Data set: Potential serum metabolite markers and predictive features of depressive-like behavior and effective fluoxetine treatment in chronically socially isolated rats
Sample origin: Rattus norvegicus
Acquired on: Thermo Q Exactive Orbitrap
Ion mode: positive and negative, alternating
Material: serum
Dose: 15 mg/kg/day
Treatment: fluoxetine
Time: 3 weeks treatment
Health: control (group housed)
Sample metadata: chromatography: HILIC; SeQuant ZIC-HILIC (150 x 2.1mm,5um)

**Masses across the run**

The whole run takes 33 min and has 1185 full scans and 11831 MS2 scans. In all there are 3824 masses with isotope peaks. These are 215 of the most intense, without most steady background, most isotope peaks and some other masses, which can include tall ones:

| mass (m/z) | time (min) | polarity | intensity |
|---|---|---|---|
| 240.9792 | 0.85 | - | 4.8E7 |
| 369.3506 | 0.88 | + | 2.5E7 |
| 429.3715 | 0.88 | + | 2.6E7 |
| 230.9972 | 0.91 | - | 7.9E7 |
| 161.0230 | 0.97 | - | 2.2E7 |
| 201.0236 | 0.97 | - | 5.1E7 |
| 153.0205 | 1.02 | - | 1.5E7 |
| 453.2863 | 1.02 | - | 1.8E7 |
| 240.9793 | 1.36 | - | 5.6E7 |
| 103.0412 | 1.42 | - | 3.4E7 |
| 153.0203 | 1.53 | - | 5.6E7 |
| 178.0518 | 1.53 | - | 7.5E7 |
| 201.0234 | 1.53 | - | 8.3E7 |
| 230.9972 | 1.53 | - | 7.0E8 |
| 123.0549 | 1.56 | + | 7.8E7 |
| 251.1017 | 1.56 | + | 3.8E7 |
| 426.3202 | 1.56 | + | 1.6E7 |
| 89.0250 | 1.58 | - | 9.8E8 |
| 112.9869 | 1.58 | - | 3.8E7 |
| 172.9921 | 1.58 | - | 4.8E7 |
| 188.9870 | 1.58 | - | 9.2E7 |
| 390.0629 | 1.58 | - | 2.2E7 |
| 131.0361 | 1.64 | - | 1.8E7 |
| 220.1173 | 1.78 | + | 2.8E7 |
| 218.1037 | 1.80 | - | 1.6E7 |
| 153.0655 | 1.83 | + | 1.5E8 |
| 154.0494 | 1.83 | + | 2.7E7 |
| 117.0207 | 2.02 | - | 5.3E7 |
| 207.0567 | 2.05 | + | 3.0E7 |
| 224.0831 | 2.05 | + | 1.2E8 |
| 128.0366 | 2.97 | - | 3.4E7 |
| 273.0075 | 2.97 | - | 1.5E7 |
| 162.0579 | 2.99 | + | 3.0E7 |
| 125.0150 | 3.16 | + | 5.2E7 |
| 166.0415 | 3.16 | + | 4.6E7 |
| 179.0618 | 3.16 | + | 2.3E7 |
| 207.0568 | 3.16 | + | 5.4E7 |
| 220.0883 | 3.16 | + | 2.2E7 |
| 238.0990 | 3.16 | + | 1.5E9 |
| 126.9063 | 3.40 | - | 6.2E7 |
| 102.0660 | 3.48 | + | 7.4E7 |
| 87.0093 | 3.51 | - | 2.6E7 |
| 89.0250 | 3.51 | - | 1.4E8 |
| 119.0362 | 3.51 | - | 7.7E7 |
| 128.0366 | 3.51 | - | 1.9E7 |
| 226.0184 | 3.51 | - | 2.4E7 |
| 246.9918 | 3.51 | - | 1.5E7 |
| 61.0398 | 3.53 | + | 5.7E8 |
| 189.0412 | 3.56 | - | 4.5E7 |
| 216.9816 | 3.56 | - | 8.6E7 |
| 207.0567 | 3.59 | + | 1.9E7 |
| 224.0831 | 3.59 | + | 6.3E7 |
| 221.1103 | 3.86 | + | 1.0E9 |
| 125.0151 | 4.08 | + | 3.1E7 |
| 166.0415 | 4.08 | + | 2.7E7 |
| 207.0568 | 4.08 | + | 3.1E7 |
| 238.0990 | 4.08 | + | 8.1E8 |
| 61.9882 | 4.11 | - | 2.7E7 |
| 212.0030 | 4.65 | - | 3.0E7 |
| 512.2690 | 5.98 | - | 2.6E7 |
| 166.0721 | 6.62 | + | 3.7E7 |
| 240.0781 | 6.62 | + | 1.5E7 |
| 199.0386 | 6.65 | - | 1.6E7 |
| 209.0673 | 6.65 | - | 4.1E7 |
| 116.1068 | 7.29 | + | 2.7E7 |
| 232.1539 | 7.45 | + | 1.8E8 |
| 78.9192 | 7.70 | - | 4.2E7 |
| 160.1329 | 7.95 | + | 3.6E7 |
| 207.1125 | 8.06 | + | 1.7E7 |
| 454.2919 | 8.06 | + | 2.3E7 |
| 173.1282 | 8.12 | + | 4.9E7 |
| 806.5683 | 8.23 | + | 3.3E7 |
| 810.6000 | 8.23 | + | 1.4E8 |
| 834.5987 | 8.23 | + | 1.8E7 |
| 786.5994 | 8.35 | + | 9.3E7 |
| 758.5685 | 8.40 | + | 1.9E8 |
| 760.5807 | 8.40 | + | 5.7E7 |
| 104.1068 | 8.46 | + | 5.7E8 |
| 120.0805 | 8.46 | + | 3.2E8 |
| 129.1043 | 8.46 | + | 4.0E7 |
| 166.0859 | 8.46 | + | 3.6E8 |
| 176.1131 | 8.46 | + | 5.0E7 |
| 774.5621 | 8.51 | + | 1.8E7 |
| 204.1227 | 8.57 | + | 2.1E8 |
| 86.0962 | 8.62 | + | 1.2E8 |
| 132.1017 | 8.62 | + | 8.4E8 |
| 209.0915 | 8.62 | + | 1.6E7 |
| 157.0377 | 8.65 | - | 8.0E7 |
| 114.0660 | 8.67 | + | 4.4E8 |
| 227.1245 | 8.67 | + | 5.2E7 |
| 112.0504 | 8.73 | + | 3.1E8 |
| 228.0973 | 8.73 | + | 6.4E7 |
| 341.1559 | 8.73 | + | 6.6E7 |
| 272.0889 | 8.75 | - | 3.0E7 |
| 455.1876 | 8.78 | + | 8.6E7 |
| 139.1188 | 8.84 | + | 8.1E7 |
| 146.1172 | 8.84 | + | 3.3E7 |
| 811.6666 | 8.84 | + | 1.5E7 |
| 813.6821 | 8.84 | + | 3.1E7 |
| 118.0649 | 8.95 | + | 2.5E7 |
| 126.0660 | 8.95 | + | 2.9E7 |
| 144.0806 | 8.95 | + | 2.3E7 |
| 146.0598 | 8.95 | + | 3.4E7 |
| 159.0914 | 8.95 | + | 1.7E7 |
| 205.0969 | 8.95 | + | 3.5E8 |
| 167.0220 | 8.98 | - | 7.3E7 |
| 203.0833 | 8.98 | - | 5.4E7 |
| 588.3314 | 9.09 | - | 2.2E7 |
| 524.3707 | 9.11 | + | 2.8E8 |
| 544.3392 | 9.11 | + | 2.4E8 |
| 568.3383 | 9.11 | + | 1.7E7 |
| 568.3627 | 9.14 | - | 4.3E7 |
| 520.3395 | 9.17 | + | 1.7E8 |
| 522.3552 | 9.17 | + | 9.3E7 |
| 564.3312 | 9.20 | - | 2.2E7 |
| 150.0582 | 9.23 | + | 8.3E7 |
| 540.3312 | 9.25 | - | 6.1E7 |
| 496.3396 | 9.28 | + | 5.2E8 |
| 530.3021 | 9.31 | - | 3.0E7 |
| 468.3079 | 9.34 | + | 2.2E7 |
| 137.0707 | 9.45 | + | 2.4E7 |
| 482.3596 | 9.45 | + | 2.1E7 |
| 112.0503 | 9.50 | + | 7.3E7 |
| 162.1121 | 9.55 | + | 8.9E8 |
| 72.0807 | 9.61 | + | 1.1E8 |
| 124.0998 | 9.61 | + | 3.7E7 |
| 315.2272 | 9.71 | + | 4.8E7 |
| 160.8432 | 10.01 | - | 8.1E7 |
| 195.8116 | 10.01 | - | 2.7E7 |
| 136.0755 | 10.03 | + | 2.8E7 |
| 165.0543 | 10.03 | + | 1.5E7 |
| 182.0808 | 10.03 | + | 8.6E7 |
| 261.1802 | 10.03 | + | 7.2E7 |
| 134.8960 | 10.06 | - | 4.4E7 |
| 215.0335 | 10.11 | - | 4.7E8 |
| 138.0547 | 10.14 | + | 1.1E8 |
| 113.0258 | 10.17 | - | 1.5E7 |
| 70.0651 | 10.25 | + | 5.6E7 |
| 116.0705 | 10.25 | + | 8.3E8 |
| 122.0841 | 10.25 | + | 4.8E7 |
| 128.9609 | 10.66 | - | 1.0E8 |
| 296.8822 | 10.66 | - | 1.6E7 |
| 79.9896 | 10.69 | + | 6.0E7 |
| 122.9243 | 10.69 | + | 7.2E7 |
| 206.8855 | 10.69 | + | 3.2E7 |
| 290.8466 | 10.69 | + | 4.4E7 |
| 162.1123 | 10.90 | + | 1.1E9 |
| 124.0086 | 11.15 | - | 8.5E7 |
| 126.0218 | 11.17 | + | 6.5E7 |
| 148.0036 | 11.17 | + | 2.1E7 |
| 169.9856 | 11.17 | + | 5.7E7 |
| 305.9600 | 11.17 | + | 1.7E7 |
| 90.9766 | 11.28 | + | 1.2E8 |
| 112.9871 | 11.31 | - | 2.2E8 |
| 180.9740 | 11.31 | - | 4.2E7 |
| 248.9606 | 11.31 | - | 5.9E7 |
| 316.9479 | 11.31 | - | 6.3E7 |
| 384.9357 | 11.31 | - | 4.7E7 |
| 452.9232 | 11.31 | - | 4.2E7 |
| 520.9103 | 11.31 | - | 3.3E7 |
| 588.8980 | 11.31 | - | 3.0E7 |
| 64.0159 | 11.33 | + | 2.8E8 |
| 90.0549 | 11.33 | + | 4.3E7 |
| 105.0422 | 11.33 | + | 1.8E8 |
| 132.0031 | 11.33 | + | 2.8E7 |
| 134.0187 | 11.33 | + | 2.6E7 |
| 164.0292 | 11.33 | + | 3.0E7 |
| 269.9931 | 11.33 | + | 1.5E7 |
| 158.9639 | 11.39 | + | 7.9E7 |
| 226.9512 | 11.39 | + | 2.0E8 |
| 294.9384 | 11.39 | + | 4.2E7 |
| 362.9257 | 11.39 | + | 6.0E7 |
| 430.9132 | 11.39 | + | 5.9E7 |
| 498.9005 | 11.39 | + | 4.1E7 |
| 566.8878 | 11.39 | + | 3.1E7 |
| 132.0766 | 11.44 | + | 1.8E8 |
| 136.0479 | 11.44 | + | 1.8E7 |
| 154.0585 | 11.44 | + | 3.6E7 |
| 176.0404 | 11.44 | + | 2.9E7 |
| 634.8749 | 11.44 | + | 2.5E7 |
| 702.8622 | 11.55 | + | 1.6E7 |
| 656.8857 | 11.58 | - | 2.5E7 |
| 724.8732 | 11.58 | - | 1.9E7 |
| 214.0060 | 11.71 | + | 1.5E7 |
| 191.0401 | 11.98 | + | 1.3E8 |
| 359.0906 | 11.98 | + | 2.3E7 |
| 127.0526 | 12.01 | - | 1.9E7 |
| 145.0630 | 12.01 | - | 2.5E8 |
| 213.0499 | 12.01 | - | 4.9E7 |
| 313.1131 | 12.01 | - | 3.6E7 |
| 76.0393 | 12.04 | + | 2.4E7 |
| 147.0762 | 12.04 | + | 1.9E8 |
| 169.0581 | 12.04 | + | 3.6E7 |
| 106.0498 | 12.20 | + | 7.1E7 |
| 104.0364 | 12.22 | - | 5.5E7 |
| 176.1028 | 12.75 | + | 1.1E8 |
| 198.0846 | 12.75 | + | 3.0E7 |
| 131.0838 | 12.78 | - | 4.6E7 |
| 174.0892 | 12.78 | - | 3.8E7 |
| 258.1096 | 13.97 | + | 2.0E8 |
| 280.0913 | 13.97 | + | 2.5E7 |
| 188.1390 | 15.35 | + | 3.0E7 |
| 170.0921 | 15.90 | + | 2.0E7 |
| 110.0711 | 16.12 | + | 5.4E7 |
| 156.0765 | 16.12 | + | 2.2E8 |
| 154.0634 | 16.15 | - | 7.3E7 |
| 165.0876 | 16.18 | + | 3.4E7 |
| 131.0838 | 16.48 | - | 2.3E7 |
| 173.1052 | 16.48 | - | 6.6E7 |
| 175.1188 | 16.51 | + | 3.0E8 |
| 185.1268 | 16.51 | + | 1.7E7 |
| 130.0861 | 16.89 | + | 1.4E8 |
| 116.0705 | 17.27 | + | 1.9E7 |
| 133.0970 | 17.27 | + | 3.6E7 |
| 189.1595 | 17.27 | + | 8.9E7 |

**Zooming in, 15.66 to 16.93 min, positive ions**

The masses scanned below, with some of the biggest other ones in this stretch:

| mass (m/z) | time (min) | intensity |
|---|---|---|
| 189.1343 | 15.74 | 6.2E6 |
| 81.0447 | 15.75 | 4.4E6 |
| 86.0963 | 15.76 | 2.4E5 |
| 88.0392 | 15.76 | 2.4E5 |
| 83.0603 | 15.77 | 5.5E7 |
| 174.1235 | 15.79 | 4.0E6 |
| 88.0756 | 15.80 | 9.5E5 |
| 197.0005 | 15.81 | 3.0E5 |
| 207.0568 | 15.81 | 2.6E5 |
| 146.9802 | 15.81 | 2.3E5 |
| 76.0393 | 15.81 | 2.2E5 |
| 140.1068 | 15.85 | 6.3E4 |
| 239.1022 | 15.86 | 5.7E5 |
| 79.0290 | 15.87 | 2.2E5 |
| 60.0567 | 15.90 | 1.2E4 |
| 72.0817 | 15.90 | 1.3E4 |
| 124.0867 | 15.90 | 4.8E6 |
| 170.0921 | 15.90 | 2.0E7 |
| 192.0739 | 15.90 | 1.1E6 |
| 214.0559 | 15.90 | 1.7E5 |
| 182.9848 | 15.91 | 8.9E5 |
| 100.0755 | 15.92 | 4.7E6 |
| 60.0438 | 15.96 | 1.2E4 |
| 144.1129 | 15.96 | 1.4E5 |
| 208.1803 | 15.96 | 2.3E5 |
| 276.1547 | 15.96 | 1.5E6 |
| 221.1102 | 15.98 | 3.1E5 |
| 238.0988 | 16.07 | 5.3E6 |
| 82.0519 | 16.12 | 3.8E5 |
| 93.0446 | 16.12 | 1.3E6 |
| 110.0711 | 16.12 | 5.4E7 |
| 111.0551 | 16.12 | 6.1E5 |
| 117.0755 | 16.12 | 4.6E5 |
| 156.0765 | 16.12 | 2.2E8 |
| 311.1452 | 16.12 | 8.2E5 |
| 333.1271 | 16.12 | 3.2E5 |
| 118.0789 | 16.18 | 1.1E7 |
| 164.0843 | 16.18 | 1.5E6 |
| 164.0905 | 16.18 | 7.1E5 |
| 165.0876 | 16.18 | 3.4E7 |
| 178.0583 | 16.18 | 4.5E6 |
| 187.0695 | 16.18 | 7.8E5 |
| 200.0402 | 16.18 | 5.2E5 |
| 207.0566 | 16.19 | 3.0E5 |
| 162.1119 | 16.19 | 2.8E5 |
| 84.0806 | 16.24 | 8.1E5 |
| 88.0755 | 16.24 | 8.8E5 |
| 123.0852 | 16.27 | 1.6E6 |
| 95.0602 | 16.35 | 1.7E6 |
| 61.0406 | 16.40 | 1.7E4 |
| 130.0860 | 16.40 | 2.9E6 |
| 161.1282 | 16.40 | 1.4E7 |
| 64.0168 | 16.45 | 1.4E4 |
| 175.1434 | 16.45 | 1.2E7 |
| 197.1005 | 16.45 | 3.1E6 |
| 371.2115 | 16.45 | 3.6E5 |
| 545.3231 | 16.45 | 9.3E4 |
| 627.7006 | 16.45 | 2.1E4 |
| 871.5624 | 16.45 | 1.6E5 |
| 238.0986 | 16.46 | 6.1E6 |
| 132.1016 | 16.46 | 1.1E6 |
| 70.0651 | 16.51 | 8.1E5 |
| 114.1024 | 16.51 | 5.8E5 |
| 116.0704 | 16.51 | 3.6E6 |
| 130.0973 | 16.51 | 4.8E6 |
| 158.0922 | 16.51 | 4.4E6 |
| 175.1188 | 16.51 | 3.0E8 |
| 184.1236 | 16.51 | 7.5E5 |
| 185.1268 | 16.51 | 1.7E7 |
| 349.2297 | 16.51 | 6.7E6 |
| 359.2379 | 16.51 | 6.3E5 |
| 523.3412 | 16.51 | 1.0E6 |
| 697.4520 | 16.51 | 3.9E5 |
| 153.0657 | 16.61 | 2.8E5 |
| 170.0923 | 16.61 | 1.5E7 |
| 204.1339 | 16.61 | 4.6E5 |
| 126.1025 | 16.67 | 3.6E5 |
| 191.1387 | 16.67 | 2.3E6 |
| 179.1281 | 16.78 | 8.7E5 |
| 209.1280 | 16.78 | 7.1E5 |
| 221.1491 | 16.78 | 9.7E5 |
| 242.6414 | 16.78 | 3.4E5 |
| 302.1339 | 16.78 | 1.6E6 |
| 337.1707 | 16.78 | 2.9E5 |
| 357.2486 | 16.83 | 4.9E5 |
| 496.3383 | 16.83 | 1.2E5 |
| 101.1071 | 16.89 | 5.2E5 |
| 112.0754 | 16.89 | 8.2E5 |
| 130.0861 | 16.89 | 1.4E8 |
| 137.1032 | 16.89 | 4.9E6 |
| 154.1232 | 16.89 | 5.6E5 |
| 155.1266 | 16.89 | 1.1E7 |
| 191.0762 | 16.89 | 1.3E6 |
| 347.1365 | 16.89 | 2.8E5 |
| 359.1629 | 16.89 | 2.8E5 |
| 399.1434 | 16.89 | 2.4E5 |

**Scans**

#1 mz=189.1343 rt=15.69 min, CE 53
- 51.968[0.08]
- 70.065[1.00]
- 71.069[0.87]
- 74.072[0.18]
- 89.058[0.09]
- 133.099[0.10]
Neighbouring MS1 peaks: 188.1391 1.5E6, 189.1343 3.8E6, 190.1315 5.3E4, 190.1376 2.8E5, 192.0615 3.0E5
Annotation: C7H17N4O2+; most likely C7H16N4O2 as [M+H]+. No structure assigned. Confidence 0.99. Likely class: Carboxylic acids and derivatives.
Chance of each structure for C7H16N4O2 [M+H]+: Targinine, CNC(=N)NCCCC(N)C(=O)O 0.38 | N(5)-methyl-arginine, CN(CCCC(N)C(=O)O)C(=N)N 0.13 | something else 0.49

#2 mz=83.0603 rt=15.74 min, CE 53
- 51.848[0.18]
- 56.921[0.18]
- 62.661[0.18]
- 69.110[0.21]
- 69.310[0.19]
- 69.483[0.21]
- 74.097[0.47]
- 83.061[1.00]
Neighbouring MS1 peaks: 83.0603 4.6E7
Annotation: Composition C4H7N2+; not identified further. This scan alone may not settle the call. Much of the strong signal is not assigned to this ion.

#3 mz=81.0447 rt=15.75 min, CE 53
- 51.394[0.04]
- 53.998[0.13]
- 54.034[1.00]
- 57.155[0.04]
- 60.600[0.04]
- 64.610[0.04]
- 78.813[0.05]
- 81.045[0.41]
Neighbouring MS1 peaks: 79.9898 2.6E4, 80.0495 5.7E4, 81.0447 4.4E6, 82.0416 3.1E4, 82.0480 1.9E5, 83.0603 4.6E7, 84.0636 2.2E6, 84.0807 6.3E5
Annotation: Precursor loses HCN to 54.034. C4H5N2+; most likely C4H4N2 as [M+H]+. No structure assigned. Confidence 0.88.
Chance of each structure for C4H4N2 [M+H]+: Pyrimidine, c1cncnc1 0.29 | Pyridazine, c1ccnnc1 0.07 | Pyrazine, c1cnccn1 0.07 | something else 0.57

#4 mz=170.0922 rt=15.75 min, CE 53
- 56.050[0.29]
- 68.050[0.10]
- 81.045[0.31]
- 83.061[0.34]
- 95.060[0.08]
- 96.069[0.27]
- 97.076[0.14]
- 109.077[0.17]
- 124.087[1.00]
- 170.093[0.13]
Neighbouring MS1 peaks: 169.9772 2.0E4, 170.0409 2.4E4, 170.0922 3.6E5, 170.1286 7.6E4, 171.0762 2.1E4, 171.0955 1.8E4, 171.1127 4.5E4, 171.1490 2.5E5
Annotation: Precursor loses CH2O2 to 124.087. Likely 1-Methyl-L-histidine, Cn1cnc(CC(N)C(=O)O)c1 (C7H11N3O2, [M+H]+). Confidence 0.87.
Chance of each structure for C7H11N3O2 [M+H]+: 1-Methyl-L-histidine, Cn1cnc(CC(N)C(=O)O)c1 0.87 | something else 0.13

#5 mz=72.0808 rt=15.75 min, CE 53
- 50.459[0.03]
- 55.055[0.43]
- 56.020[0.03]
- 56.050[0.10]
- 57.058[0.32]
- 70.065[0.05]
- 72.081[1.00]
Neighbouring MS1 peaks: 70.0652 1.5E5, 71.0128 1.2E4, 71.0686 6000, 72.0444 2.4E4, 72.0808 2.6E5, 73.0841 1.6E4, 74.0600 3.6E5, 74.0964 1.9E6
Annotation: Precursor loses NH3 to 55.055. Composition C4H10N+; not identified further. Confidence 1.00.

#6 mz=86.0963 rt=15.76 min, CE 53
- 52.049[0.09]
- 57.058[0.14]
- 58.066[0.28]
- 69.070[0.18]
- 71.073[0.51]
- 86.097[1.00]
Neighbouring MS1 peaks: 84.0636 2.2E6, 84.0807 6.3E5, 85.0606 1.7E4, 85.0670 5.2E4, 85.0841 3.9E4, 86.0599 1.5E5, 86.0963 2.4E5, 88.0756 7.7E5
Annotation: Composition C5H12N+; not identified further. Confidence 0.99.
Chance of each structure: 2-ethyl-1-methylaziridine, CCC1CN1C as [M+H]+ 0.27 | pent-1-en-2-amine, C=C(N)CCC as [M+H]+ 0.08 | methanidyl-methyl-prop-2-enylazanium, C=CC[NH+]([CH2-])C as [M+H]+ 0.07 | n,n,n-trimethylethenaminium, C=C[N+](C)(C)C as [M]+ 0.05 | something else 0.53

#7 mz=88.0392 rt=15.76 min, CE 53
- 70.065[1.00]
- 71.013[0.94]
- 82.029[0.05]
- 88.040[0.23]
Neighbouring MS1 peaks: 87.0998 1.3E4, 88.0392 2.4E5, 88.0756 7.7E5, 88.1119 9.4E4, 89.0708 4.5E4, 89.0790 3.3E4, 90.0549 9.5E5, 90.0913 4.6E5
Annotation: Precursor loses NH3 to 71.013. Composition C3H6NO2+; not identified further. The spectrum may be mixed.

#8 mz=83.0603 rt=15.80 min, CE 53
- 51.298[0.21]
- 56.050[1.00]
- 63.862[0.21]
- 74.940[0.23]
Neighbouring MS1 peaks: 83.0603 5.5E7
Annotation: Precursor loses HCN to 56.050. C4H7N2+; most likely C4H6N2 as [M+H]+. No structure assigned. This scan alone may not settle the call. Confidence 0.90.
Chance of each structure for C4H6N2 [M+H]+: Fomepizole, Cc1cn[nH]c1 0.34 | 4-methylimidazole, Cc1cnc[nH]1 0.06 | something else 0.60

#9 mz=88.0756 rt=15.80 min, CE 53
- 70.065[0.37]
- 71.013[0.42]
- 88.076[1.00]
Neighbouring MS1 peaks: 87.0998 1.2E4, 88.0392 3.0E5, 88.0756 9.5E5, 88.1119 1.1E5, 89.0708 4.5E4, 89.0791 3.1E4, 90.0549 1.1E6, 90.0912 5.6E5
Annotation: Precursor loses H2O to 70.065. C4H10NO+; most likely C4H9NO as [M+H]+. No structure assigned.

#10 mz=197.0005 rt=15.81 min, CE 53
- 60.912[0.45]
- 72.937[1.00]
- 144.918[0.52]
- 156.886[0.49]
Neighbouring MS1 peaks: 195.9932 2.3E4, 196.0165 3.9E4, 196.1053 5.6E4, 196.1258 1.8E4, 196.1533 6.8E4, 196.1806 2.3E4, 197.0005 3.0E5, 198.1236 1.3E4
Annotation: Reads as inorganic or metal-containing ion. Confidence 0.65.

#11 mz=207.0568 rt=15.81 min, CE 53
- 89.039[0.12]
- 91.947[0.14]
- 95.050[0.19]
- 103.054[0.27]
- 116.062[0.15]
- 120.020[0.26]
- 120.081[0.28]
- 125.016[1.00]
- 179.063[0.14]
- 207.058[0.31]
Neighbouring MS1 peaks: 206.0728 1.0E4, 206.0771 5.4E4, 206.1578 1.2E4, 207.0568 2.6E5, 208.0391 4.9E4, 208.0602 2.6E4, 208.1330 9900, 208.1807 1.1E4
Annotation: Precursor loses CO to 179.063. Tentative formulas, best first: C11H12O2P+ 0.74; C12H12ClO+ 0.15. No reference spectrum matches.

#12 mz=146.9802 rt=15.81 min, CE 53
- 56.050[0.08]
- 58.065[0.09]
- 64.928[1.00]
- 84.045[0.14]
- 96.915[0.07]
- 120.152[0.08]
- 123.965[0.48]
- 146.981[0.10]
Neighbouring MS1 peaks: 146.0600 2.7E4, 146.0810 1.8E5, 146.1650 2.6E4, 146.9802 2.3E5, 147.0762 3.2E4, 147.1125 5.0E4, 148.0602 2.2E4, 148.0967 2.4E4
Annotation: Reads as inorganic or metal-containing ion. Confidence 0.80.

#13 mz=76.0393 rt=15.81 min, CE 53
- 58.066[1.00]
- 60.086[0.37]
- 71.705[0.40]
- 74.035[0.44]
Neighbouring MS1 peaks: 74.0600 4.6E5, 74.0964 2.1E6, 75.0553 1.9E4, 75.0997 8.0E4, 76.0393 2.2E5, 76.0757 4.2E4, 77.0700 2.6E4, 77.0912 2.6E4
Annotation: Ion formula probably C2H6NO2+. Much of the strong signal is not assigned to this ion.

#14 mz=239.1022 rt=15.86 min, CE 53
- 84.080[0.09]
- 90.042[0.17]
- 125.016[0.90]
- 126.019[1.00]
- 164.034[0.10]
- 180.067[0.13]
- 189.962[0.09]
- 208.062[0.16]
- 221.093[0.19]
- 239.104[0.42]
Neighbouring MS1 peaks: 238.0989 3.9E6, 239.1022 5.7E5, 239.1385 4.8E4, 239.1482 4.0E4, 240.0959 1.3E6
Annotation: Precursor loses H2O to 221.093. Composition C13H17ClNO+; not identified further. The selected precursor is its M+1 isotope peak.

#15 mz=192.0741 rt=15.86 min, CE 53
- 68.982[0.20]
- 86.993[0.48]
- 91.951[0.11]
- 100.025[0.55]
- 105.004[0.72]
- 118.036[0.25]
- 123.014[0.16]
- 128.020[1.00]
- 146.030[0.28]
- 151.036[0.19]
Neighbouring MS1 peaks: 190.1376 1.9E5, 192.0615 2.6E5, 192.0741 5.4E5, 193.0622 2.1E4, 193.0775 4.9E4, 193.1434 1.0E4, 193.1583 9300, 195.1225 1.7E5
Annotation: Elutes with scan 4, and the two masses fit one molecule, C7H11N3O2, as [M+H]+ there and [M+Na]+ here. So this ion is probably C7H11N3NaO2+.

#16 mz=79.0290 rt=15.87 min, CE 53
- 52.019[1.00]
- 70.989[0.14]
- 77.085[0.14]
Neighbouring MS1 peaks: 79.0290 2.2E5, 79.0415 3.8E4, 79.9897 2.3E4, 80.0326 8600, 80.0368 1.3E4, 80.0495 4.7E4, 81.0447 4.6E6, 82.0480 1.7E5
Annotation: Precursor loses HCN to 52.019. C4H3N2+; most likely C4H2N2 as [M+H]+. No structure assigned. Confidence 0.73.
Chance of each structure for C4H2N2 [M+H]+: fumaronitrile, N#CC=CC#N 0.12 | 2,6-diazabicyclo[2.2.0]hexa-1(6),2,4-triene, c1nc2ncc1-2 0.03 | something else 0.85

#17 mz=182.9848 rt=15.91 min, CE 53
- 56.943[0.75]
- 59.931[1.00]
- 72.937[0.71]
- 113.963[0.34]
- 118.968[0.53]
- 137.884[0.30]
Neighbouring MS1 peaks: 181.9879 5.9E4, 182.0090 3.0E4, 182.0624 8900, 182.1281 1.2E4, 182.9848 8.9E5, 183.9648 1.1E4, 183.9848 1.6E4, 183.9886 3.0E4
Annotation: Reads as inorganic or metal-containing ion. Confidence 0.80.

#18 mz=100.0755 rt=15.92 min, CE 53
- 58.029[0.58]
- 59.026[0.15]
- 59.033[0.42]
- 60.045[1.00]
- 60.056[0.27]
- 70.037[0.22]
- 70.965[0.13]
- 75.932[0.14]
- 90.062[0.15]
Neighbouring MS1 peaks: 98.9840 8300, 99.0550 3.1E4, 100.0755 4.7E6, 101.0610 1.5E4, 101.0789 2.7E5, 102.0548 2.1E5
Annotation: Composition C5H10NO+; not identified further. Confidence 1.00.

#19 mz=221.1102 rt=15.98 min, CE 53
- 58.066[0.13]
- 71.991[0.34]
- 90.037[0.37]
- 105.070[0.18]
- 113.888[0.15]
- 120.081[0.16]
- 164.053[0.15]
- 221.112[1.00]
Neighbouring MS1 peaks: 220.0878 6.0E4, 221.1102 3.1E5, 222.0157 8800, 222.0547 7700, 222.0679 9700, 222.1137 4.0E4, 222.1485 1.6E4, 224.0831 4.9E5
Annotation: C12H16N2S, [M+H]+: Xylazine or an isomer (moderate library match). Cc1cccc(C)c1NC1=NCCCS1

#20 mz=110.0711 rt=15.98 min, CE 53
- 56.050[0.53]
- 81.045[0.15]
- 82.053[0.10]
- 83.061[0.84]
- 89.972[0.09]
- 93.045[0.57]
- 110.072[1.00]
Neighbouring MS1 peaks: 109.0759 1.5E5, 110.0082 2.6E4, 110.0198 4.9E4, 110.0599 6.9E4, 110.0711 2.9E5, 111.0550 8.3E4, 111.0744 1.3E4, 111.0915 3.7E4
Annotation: Composition C5H8N3+; not identified further. May be an in-source fragment. Confidence 1.00.

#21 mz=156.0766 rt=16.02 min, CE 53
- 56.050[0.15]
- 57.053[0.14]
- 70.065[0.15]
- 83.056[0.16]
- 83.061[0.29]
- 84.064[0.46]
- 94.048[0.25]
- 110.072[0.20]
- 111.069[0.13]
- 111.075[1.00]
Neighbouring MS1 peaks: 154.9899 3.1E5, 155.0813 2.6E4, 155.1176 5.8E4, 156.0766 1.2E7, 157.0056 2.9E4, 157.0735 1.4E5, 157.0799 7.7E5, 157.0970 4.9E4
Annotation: Precursor loses CH2O2 to 110.072. Composition C6H10N3O2+; not identified further. Much of the strong signal is not assigned to this ion.

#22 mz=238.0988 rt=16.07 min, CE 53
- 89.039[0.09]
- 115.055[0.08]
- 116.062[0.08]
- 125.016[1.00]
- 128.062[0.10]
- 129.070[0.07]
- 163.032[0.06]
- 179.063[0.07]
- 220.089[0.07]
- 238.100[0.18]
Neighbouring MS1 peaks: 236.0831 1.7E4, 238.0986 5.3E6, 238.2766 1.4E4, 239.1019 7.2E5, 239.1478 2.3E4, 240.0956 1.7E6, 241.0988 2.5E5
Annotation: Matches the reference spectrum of Ketamine. Formula C13H16ClNO, ion [M+H]+, structure CNC1(c2ccccc2Cl)CCCCC1=O.

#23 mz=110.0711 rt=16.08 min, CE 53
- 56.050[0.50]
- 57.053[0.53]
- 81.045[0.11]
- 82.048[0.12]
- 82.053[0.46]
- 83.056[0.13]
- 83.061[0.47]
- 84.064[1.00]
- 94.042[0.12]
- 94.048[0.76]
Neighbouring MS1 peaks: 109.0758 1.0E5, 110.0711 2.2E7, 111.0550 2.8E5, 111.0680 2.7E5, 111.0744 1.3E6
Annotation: Elutes with scan 21, whose fragments include this mass, so it may be a piece broken off in the ion source. Without that clue: Precursor loses HCN to 83.061. Composition C5H8N3+; not identified further. May be an in-source fragment. Much of the strong signal is not assigned to this ion.

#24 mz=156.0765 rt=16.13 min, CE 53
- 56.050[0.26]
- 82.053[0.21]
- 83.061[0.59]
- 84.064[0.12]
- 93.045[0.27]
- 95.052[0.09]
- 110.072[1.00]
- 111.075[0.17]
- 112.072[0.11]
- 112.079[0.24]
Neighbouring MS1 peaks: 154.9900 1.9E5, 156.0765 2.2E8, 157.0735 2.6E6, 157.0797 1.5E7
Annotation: Precursor loses CH2O2 to 110.072. Likely histidine, NC(Cc1c[nH]cn1)C(=O)O (C6H9N3O2, [M+H]+). Confidence 0.79.
Chance of each structure for C6H9N3O2 [M+H]+: histidine, NC(Cc1c[nH]cn1)C(=O)O 0.79 | [2-amino-2-(1H-imidazol-5-yl)ethyl] formate, NC(COC=O)c1cnc[nH]1 0.08 | something else 0.13

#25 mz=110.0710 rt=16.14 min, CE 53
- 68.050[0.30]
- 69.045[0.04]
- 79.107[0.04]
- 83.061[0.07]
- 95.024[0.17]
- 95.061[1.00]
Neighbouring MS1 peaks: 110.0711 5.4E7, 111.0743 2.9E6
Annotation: Comes out with scan 24, which has this ion among its fragments, so it may be a piece broken off in the ion source. Without that clue: Composition C5H8N3+; not identified further. May be an in-source fragment.

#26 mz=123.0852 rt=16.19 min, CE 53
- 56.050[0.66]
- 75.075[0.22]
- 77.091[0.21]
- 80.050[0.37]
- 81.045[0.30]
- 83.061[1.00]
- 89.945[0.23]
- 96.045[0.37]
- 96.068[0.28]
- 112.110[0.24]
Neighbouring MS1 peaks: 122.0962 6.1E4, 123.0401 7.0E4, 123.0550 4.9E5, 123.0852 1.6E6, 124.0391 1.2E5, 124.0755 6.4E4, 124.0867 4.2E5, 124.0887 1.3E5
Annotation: No confident formula. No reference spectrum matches.

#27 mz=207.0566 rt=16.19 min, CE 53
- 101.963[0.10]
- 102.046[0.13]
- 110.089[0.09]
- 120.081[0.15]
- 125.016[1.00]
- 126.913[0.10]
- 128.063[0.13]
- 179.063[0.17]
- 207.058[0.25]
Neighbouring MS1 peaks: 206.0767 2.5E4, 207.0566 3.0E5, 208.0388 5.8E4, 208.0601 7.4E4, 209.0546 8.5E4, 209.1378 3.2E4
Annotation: Level 4: C12H12ClO+.

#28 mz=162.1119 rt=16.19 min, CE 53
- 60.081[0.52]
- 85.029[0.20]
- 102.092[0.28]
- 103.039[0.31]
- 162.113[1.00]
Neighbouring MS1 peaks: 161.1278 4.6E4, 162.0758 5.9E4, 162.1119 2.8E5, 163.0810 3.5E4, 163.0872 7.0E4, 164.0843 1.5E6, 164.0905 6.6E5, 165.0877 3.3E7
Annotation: Composition C7H16NO3+; not identified further. Confidence 1.00.

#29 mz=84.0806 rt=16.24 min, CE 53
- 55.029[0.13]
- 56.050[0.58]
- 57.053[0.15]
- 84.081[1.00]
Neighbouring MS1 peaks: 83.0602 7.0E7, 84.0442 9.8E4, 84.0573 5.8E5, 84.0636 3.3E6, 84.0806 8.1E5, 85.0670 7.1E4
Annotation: Composition C5H10N+; not identified further. May be an in-source fragment. Confidence 1.00.

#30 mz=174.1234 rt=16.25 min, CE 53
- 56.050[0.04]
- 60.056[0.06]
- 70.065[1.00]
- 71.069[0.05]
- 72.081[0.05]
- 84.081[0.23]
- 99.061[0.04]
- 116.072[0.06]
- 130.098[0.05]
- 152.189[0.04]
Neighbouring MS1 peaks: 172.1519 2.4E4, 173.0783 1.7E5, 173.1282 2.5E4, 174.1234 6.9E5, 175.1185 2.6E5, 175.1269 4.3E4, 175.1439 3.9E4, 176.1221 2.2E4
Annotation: [M+H]+ of C7H15N3O2; best candidate, uncertain: NIO, CC(=N)NCCCC(N)C(=O)O. Confidence 0.59.
Chance of each structure for C7H15N3O2 [M+H]+: NIO, CC(=N)NCCCC(N)C(=O)O 0.59 | 5-amino-2-(2-aminoethylideneamino)pentanoic acid, NCC=NC(CCCN)C(=O)O 0.03 | something else 0.38

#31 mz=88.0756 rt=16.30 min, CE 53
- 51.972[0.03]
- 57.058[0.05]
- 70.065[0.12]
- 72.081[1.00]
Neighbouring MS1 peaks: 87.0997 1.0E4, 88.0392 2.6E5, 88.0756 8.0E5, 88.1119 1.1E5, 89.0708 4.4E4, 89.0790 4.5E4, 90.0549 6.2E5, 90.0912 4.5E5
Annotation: Precursor loses H2O to 70.065. C4H10NO+; most likely C4H9NO as [M+H]+. No structure assigned.

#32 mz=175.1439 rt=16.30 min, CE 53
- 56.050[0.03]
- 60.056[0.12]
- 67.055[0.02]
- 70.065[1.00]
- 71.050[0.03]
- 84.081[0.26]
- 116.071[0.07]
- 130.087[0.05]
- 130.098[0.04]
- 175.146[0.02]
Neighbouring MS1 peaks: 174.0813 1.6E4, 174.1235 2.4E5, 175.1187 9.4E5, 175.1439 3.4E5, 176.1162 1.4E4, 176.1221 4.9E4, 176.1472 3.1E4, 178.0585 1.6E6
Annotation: Composition C8H19N2O2+; not identified further. Confidence 1.00.

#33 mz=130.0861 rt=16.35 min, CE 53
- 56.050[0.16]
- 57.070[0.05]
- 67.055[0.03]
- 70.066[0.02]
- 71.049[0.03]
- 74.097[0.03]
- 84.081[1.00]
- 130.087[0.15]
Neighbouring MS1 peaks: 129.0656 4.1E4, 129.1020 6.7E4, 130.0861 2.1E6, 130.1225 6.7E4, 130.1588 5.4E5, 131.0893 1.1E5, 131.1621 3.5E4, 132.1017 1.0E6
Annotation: C6H12NO2+; most likely C6H11NO2 as [M+H]+. No structure assigned. Confidence 0.97.
Chance of each structure for C6H11NO2 [M+H]+: Pipecolic acid, O=C(O)C1CCCCN1 0.08 | 2-iminohexanoic acid, CCCCC(=N)C(=O)O 0.04 | something else 0.88

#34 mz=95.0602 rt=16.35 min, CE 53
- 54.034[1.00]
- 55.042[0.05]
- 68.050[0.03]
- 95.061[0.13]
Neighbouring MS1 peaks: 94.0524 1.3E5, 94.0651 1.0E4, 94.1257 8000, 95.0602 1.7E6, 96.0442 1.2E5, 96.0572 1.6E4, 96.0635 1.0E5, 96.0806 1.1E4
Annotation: Composition C5H7N2+; not identified further. Confidence 1.00.

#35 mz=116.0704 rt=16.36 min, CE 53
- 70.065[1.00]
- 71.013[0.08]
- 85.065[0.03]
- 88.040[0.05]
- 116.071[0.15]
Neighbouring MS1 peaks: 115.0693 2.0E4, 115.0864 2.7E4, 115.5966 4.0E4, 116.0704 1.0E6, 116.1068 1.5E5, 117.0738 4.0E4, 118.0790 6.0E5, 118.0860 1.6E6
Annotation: C5H10NO2+; most likely C5H9NO2 as [M+H]+. No structure assigned. Confidence 0.88.
Chance of each structure for C5H9NO2 [M+H]+: Proline, O=C(O)C1CCCN1 0.20 | something else 0.80

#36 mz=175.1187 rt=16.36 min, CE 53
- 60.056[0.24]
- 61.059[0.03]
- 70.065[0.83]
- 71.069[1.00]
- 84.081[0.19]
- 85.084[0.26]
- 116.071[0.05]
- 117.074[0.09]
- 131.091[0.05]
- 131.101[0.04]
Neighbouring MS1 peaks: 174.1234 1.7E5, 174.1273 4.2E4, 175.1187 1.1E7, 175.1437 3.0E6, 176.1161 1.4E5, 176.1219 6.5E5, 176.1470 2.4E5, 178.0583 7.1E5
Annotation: Composition C6H15N4O2+; not identified further. Confidence 1.00.

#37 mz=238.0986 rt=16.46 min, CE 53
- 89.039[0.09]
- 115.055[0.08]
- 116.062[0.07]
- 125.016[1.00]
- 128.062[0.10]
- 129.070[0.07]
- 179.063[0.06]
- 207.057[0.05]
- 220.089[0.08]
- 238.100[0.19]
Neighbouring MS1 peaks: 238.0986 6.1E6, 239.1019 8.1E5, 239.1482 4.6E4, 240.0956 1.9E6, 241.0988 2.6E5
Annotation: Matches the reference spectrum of Ketamine. Formula C13H16ClNO, ion [M+H]+, structure CNC1(c2ccccc2Cl)CCCCC1=O.

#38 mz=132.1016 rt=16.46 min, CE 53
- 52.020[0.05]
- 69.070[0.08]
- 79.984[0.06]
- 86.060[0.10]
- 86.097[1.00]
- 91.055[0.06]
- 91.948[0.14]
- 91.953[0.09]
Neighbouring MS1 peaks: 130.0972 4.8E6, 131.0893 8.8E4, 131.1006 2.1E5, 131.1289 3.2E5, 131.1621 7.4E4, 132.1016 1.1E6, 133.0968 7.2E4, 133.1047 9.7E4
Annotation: C6H14NO2+; most likely C6H13NO2 as [M+H]+. No structure assigned. Confidence 0.95.
Chance of each structure for C6H13NO2 [M+H]+: Leucine, CC(C)CC(N)C(=O)O 0.30 | something else 0.70

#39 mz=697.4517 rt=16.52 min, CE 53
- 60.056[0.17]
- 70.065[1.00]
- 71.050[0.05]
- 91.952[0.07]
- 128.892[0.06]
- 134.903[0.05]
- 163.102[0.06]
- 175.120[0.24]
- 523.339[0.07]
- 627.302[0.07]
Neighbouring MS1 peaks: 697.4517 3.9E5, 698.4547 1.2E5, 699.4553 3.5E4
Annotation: No confident formula. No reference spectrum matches.

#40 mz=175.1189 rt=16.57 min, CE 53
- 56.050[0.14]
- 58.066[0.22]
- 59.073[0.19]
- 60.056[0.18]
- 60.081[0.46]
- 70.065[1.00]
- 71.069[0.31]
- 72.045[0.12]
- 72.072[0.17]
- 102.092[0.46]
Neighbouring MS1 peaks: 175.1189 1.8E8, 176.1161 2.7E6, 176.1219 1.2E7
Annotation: Composition C6H15N4O2+; not identified further. Confidence 1.00.
Chance of each structure for C6H15N4O2 [M]+: C[N+](C)(C)C(NC(=N)N)C(=O)O (in silico) 0.10 | something else 0.90

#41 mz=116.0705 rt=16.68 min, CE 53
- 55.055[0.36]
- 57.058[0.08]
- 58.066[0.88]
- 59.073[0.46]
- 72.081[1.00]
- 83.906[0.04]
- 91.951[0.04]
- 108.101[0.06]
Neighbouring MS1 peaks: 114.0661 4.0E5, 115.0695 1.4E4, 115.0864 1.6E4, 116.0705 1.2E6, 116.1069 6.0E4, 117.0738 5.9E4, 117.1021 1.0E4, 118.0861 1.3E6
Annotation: Composition C5H10NO2+; not identified further. May be an in-source fragment. Confidence 1.00.

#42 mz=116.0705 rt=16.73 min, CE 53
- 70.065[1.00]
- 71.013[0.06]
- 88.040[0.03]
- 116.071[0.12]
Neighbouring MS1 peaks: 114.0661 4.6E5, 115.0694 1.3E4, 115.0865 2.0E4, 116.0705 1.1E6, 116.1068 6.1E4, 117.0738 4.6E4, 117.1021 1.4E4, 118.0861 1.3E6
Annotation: Composition C5H10NO2+; not identified further. May be an in-source fragment. Confidence 1.00.

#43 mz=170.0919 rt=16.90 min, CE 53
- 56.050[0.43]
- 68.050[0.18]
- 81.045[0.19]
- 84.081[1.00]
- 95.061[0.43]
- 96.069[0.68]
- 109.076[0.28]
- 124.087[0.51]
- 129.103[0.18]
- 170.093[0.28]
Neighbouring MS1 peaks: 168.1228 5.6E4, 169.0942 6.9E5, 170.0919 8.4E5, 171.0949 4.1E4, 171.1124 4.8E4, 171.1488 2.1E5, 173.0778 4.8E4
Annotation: Precursor loses CH2O2 to 124.087, C2H5NO2 to 95.061. [M+H]+ of C7H11N3O2; best candidate, uncertain: 3-methylhistidine, Cn1cncc1CC(N)C(=O)O. Confidence 0.69.
Chance of each structure for C7H11N3O2 [M+H]+: 3-methylhistidine, Cn1cncc1CC(N)C(=O)O 0.69 | 1-Methyl-L-histidine, Cn1cnc(CC(N)C(=O)O)c1 0.19 | something else 0.12

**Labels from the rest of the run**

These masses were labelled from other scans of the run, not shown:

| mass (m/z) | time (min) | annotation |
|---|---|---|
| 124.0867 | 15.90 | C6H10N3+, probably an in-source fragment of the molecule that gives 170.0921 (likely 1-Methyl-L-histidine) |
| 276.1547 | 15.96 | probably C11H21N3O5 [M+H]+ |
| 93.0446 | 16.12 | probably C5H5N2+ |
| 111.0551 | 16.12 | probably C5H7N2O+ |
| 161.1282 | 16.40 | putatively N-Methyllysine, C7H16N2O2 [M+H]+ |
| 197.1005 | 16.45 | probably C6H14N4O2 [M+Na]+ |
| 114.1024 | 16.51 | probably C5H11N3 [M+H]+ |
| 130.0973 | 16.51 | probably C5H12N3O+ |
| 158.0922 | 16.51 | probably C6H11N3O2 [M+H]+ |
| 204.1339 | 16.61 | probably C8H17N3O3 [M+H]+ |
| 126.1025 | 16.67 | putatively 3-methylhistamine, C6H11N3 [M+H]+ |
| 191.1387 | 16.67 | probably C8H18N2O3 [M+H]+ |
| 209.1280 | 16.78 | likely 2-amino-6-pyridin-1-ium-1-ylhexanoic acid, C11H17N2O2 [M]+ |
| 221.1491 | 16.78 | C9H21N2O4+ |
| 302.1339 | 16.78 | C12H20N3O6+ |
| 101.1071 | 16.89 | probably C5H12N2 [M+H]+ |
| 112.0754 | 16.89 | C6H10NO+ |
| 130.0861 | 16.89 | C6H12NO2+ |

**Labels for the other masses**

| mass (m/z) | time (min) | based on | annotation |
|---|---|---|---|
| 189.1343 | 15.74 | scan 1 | probably C7H16N4O2 [M+H]+ |
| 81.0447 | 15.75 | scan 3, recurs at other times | probably C4H4N2 [M+H]+ (perhaps background, or a peak's tail) |
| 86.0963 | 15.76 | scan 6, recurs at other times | C5H12N+ (perhaps background, or a peak's tail) |
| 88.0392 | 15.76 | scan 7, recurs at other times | probably C3H6NO2+ (the spectrum may be mixed) (perhaps background, or a peak's tail) |
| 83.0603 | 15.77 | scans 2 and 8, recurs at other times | probably C4H6N2 [M+H]+ (perhaps background, or a peak's tail) |
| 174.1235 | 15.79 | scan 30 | tentatively NIO, C7H15N3O2 [M+H]+ |
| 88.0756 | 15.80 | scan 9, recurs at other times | probably C4H9NO [M+H]+ (perhaps background, or a peak's tail) |
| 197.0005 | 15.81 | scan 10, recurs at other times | probably an inorganic or metal-containing ion (perhaps background, or a peak's tail) |
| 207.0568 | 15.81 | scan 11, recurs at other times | not assigned (perhaps background, or a peak's tail) |
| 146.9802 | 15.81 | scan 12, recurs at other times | probably an inorganic or metal-containing ion (perhaps background, or a peak's tail) |
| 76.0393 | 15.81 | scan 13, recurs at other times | tentatively C2H6NO2+ (the spectrum may be mixed) (perhaps background, or a peak's tail) |
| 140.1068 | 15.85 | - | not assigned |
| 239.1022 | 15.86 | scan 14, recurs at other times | perhaps an isotope peak of C13H17ClNO+ (perhaps background, or a peak's tail) |
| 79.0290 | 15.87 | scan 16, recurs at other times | probably C4H2N2 [M+H]+ (perhaps background, or a peak's tail) |
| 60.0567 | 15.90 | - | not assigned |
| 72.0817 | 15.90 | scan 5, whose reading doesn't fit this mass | not assigned |
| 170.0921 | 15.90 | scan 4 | likely 1-Methyl-L-histidine, C7H11N3O2 [M+H]+ |
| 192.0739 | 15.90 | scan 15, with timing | probably [M+Na]+ of the molecule that gives 170.0921 (likely 1-Methyl-L-histidine) |
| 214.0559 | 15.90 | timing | probably [M+2Na-H]+ of the molecule that gives 170.0921 (likely 1-Methyl-L-histidine) |
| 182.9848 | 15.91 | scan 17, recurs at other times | probably an inorganic or metal-containing ion (perhaps background, or a peak's tail) |
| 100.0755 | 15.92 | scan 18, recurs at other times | C5H10NO+ (perhaps background, or a peak's tail) |
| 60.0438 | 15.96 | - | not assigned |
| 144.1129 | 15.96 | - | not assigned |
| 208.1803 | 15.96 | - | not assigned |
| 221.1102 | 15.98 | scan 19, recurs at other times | tentatively Xylazine or an isomer, C12H16N2S [M+H]+ (perhaps background, or a peak's tail) |
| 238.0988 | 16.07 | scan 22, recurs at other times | putatively Ketamine, C13H16ClNO [M+H]+ (perhaps background, or a peak's tail) |
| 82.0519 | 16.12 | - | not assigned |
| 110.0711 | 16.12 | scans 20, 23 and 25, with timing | C5H8N3+, probably an in-source fragment of the molecule that gives 156.0765 (likely histidine) |
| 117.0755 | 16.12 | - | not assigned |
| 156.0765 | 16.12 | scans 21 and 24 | likely histidine, C6H9N3O2 [M+H]+ |
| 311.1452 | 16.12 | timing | probably [2M+H]+ of the molecule that gives 156.0765 (likely histidine) |
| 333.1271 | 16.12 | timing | probably [2M+Na]+ of the molecule that gives 156.0765 (likely histidine) |
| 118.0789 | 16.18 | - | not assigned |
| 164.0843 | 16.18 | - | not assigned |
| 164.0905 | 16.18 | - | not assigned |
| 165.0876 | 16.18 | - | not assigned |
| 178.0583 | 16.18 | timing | probably [M+Na]+ of the molecule that gives 156.0765 (likely histidine) |
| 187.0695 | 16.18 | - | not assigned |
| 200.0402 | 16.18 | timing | probably [M+2Na-H]+ of the molecule that gives 156.0765 (likely histidine) |
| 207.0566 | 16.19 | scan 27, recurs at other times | C12H12ClO+ (perhaps background, or a peak's tail) |
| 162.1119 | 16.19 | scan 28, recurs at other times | C7H16NO3+ (perhaps background, or a peak's tail) |
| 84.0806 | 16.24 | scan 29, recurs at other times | C5H10N+ (perhaps background, or a peak's tail) |
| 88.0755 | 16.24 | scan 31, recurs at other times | probably C4H9NO [M+H]+ (perhaps background, or a peak's tail) |
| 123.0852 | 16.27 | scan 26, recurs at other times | not assigned (perhaps background, or a peak's tail) |
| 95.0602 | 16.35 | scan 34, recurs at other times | C5H7N2+ (perhaps background, or a peak's tail) |
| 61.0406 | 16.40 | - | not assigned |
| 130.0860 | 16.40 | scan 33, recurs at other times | probably C6H11NO2 [M+H]+ (perhaps background, or a peak's tail) |
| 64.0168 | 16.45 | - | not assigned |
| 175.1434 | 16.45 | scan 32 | C8H19N2O2+ |
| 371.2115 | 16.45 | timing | probably [2M+Na]+ of the molecule that gives 197.1005 (C6H14N4O2) |
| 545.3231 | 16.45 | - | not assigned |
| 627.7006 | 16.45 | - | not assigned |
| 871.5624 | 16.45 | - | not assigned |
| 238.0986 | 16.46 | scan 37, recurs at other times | putatively Ketamine, C13H16ClNO [M+H]+ (perhaps background, or a peak's tail) |
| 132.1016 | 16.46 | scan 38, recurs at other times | probably C6H13NO2 [M+H]+ (perhaps background, or a peak's tail) |
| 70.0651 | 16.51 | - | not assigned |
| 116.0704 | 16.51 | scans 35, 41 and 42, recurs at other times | probably C5H9NO2 [M+H]+ (perhaps background, or a peak's tail) |
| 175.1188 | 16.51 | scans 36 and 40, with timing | probably [M+H]+ of the molecule that gives 197.1005 (C6H14N4O2) |
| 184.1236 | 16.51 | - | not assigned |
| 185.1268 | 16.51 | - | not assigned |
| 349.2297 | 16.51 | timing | probably [2M+H]+ of the molecule that gives 197.1005 (C6H14N4O2) |
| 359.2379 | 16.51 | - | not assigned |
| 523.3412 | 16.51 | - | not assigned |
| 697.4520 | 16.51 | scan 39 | not assigned |
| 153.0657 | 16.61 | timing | probably [M+H-NH3]+ of the molecule that gives 170.0923 (tentatively 3-methylhistidine) |
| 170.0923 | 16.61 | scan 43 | tentatively 3-methylhistidine, C7H11N3O2 [M+H]+ |
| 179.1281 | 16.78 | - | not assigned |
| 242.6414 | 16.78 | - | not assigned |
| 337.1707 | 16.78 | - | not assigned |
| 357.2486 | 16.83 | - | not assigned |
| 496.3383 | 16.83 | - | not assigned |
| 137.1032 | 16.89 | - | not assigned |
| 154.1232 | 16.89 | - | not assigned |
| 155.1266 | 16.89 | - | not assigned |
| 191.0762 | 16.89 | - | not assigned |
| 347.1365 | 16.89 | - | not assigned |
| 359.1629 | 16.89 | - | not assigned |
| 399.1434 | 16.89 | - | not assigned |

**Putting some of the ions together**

- At 15.90 min, 4 masses probably come from one molecule, likely 1-Methyl-L-histidine (C7H11N3O2): 170.0921 [M+H]+, 192.0739 [M+Na]+, 214.0559 [M+2Na-H]+ and 124.0867 fragment.
- At 16.12 min, 6 masses probably come from one molecule, likely histidine (C6H9N3O2): 156.0765 [M+H]+, 178.0583 [M+Na]+, 200.0402 [M+2Na-H]+, 311.1452 [2M+H]+, 333.1271 [2M+Na]+ and 110.0711 fragment.
- At 16.45 min, 4 masses probably come from one molecule, C6H14N4O2: 197.1005 [M+Na]+, 175.1188 [M+H]+, 349.2297 [2M+H]+ and 371.2115 [2M+Na]+.
- At 16.61 min, 2 masses probably come from one molecule, tentatively 3-methylhistidine (C7H11N3O2): 170.0923 [M+H]+ and 153.0657 [M+H-NH3]+.